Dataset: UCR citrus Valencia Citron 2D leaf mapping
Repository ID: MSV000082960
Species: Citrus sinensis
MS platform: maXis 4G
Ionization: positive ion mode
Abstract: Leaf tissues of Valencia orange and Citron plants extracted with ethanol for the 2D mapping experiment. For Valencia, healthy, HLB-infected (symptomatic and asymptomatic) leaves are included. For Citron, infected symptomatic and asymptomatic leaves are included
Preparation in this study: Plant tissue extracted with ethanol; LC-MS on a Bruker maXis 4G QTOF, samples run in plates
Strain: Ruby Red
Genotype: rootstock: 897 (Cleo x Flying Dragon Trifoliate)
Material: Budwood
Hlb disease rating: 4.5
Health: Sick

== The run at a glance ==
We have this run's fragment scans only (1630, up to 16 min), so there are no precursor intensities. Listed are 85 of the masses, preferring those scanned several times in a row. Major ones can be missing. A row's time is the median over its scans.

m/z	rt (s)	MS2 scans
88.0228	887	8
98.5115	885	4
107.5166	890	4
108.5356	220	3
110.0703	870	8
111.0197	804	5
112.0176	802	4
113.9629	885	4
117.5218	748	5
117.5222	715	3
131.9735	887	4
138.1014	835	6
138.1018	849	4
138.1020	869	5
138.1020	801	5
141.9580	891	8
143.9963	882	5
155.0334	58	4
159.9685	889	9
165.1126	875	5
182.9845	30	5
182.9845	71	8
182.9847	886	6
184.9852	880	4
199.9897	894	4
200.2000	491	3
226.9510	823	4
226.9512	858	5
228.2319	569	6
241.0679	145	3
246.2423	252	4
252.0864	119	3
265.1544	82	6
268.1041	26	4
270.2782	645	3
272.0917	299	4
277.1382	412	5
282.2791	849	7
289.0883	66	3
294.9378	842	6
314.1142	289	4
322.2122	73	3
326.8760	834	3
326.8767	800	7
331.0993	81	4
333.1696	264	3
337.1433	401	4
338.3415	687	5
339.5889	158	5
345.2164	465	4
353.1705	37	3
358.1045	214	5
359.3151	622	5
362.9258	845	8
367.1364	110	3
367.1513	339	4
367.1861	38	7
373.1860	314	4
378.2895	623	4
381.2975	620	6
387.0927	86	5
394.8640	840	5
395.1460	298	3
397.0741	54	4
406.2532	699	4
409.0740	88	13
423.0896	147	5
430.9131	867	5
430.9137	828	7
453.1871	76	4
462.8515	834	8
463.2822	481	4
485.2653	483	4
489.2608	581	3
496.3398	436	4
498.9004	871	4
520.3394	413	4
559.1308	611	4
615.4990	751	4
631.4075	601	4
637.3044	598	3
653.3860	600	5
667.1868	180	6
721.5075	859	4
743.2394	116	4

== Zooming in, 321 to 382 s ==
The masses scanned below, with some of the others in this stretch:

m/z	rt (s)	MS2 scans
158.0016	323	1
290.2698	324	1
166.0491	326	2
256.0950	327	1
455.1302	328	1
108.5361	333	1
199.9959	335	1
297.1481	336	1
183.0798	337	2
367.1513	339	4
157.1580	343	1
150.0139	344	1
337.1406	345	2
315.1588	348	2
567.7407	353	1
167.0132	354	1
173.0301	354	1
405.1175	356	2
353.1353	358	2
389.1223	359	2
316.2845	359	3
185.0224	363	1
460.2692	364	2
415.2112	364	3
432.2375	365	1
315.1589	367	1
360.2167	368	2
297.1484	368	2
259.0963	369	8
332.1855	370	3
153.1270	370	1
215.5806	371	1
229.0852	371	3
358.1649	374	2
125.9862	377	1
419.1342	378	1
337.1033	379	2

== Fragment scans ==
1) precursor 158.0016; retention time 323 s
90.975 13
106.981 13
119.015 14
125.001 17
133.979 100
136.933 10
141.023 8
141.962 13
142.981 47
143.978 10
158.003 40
Reads as inorganic or metal-containing ion. Estimated probability 0.80.

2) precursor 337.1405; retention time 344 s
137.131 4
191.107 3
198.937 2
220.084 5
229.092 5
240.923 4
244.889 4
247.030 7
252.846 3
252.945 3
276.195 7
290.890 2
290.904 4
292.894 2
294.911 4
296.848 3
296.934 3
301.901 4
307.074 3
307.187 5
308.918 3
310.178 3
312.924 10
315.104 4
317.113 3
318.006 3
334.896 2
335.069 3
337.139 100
Ion formula C19H22NaO4+; adduct and structure open. This ion alone may not settle the call.

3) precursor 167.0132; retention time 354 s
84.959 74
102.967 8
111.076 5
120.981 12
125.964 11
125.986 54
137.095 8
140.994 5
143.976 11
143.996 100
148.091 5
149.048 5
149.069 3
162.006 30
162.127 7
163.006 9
Reads as inorganic or metal-containing ion. Estimated probability 0.80.

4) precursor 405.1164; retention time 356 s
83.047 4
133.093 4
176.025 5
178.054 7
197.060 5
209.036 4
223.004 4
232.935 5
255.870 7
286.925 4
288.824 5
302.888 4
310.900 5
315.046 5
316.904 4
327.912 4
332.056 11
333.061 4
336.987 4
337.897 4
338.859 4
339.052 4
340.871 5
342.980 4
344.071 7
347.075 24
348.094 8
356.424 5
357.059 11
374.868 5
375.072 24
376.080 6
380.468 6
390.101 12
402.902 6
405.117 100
Ion formula C20H21O9+; adduct and structure open. A better scan would help confirm this.

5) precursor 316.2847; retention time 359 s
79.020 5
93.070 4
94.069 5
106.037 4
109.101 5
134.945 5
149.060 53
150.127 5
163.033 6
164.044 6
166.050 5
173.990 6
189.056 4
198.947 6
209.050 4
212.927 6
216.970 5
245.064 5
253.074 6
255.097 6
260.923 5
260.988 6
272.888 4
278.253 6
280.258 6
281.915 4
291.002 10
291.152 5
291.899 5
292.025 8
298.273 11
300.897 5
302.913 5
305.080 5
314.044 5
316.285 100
Best ion formula, uncertain: C18H38NO3+.

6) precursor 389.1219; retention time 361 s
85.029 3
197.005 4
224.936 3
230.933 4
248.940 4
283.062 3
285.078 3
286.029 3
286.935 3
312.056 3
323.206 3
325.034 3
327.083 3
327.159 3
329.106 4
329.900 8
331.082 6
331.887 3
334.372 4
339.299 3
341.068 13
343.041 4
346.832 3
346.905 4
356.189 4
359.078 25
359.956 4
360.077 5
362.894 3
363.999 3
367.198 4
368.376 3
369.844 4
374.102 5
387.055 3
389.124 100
Ion formula C20H21O8+; adduct and structure open. A better scan would help confirm this.

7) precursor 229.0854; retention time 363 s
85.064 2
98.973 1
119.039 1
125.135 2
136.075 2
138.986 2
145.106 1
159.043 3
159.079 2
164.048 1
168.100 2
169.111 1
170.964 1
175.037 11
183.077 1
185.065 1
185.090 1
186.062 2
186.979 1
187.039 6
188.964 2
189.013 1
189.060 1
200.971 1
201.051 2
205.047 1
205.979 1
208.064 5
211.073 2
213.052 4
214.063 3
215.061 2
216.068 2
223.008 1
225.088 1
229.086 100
Ion formula C14H13O3+; adduct and structure open.

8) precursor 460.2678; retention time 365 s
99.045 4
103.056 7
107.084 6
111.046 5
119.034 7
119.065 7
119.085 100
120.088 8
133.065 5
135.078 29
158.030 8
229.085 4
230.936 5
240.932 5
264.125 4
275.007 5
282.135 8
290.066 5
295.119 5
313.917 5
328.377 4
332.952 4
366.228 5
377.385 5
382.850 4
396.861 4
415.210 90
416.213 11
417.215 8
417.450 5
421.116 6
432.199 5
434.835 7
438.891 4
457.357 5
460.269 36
Losses from the precursor: C2H7N to 415.210. By mass alone: 119.085 C9H11+. Formula: undetermined. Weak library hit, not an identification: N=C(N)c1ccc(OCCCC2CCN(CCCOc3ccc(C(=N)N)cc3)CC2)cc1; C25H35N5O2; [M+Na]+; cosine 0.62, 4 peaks.

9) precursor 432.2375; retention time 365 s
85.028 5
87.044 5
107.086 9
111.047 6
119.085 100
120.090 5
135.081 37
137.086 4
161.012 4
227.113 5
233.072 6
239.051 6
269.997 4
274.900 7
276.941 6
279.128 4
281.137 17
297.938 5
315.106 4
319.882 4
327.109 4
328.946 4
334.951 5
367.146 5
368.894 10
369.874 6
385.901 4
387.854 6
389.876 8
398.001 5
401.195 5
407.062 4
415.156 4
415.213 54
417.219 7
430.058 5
Best ion formula, uncertain: C24H34NO6+. Estimated probability 0.84.
Fragment ions:
  415.213: C24H31O6+ (NH3 lost)
  401.195: C23H29O6+ (CH5N lost)
  281.137: C15H21O5+ (C9H13NO lost)
  119.085: C9H11+
  107.086: C8H11+
  87.044: C4H7O2+
  85.028: C4H5O2+

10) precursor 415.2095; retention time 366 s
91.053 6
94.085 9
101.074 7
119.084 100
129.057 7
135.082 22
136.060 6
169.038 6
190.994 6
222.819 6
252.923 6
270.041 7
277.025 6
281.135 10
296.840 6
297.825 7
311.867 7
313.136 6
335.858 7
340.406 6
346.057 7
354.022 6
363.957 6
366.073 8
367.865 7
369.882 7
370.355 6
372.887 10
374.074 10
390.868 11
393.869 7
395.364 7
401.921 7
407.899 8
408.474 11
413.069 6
Likely formula C24H30O6 ([M+H]+, ion C24H31O6+). A better scan would help confirm this. Estimated probability 0.73.
Fragment ions:
  281.135: C15H21O5+ (C9H10O lost)
  119.084: C9H11+
  91.053: C7H7+

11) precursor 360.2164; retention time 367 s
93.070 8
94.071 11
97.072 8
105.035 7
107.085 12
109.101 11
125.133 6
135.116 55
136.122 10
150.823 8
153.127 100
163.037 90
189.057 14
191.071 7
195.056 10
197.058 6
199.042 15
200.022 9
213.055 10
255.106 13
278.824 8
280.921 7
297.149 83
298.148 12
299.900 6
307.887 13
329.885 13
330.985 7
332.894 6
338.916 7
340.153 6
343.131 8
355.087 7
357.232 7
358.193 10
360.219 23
Best ion formula, uncertain: C21H30NO4+. Estimated probability 0.63.
Fragment ions:
  360.219: precursor
  297.149: C19H21O3+
  197.058: C13H9O2+
  191.071: C11H11O3+ (C10H19NO lost)
  163.037: C9H7O3+ (C12H23NO lost)
  153.127: C10H17O+
  135.116: C10H15+
  125.133: C9H17+
  109.101: C8H13+
  107.085: C8H11+
  93.070: C7H9+

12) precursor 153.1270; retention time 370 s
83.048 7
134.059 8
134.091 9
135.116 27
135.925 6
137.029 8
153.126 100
[M+H]+ of C10H16O; best candidate, uncertain: Carveol, C=C(C)C1CC=C(C)C(O)C1. Estimated probability 0.52.
Chance of each structure for C10H16O [M+H]+:
  Carveol, C=C(C)C1CC=C(C)C(O)C1 52%
  2,3,5,6-tetramethylcyclohexa-1,5-dien-1-ol, CC1=C(C)C(O)=C(C)C(C)C1 3%
  4-ethyl-2,3-dimethylcyclohex-2-en-1-one, CCC1CCC(=O)C(C)=C1C 3%
  not listed 42%
Fragment ions:
  153.126: precursor
  135.116: C10H15+ (H2O lost)
  83.048: C5H7O+ (C5H10 lost)

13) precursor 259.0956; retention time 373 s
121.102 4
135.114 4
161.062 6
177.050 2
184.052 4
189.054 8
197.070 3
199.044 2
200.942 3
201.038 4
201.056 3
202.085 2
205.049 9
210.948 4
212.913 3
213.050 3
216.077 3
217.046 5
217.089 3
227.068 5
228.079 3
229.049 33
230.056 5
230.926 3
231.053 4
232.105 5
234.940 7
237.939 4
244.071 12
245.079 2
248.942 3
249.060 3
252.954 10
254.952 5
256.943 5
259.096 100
Best ion formula, uncertain: C15H15O4+. Estimated probability 0.87.
Chance of each structure for C15H14O4 [M+H]+:
  5-Methoxyseselin, COc1cc2c(c3oc(=O)ccc13)C=CC(C)(C)O2 10%
  Alloxanthoxyletin, COc1cc2oc(=O)ccc2c2c1C=CC(C)(C)O2 5%
  not listed 85%
Fragment ions:
  259.096: precursor
  245.079: C14H13O4+ (CH2 lost)
  229.049: C13H9O4+ (C2H6 lost)
  227.068: C14H11O3+ (CH4O lost)
  205.049: C11H9O4+ (C4H6 lost)
  189.054: C11H9O3+ (C4H6O lost)

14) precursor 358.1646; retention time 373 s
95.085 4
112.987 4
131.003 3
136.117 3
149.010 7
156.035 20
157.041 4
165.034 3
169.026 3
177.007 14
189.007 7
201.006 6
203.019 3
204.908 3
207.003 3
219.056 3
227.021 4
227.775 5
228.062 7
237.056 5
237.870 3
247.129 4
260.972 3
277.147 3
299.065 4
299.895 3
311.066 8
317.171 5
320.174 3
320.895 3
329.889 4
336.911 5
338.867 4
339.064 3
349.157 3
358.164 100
Best ion formula, uncertain: C20H24NO5+. A better scan would help confirm this.

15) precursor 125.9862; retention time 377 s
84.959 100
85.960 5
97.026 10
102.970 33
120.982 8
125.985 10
Probably not a sample metabolite as such: calcium adduct ion, CaC3H4NO2+. Estimated probability 0.89.

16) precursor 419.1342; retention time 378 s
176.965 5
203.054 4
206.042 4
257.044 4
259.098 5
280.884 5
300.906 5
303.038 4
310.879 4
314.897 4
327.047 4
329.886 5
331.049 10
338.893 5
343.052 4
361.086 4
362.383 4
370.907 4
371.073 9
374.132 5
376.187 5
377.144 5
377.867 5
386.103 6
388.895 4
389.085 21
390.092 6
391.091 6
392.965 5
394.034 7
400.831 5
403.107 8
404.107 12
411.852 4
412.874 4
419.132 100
Best ion formula, uncertain: C21H23O9+.

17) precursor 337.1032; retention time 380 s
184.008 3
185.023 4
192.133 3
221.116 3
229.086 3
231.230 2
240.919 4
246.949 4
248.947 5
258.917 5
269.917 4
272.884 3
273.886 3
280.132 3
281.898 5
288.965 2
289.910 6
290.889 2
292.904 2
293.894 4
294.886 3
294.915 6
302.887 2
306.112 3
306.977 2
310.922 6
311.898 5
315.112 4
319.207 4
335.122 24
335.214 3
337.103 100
Best ion formula, uncertain: C18H18NaO5+. This ion alone may not settle the call.

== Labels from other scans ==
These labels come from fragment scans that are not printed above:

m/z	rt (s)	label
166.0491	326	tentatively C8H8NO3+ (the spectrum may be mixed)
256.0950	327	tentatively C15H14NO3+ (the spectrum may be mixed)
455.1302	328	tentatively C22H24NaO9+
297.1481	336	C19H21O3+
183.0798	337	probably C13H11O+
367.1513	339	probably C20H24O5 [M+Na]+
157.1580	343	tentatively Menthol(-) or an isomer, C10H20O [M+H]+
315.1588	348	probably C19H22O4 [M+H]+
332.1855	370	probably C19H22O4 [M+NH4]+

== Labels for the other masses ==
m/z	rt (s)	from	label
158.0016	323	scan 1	probably an inorganic or metal-containing ion
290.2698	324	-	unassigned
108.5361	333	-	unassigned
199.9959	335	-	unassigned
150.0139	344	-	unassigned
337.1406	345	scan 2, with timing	probably [M+Na]+ of the molecule that gives 315.1588 (C19H22O4)
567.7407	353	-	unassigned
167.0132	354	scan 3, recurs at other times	probably an inorganic or metal-containing ion (perhaps background, or a peak's tail)
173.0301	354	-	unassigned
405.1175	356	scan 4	probably C20H21O9+
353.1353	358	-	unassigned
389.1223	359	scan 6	probably C20H21O8+
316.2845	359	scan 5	tentatively C18H38NO3+
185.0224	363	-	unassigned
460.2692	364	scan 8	unassigned
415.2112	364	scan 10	probably C24H30O6 [M+H]+
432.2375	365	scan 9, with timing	probably [M+NH4]+ of the molecule that gives 415.2112 (C24H30O6)
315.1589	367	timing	probably [M+H]+ of the molecule that gives 332.1855 (C19H22O4)
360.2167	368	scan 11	tentatively C21H30NO4+
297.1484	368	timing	probably [M+H-H2O]+ of the molecule that gives 332.1855 (C19H22O4)
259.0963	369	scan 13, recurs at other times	tentatively C15H15O4+ (perhaps background, or a peak's tail)
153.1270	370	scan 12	tentatively Carveol, C10H16O [M+H]+
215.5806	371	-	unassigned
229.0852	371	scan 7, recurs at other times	probably C14H13O3+ (perhaps background, or a peak's tail)
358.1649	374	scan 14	tentatively C20H24NO5+
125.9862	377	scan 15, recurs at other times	probably a calcium adduct ion (perhaps background, or a peak's tail)
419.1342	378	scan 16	tentatively C21H23O9+
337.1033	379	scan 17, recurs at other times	tentatively C18H18NaO5+ (perhaps background, or a peak's tail)

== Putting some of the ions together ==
- At 348 s, 2 masses probably come from one molecule, C19H22O4: 315.1588 [M+H]+ and 337.1406 [M+Na]+.
- At 364 s, 2 masses probably come from one molecule, C24H30O6: 415.2112 [M+H]+ and 432.2375 [M+NH4]+.
- At 370 s, 3 masses probably come from one molecule, C19H22O4: 332.1855 [M+NH4]+, 315.1589 [M+H]+ and 297.1484 [M+H-H2O]+.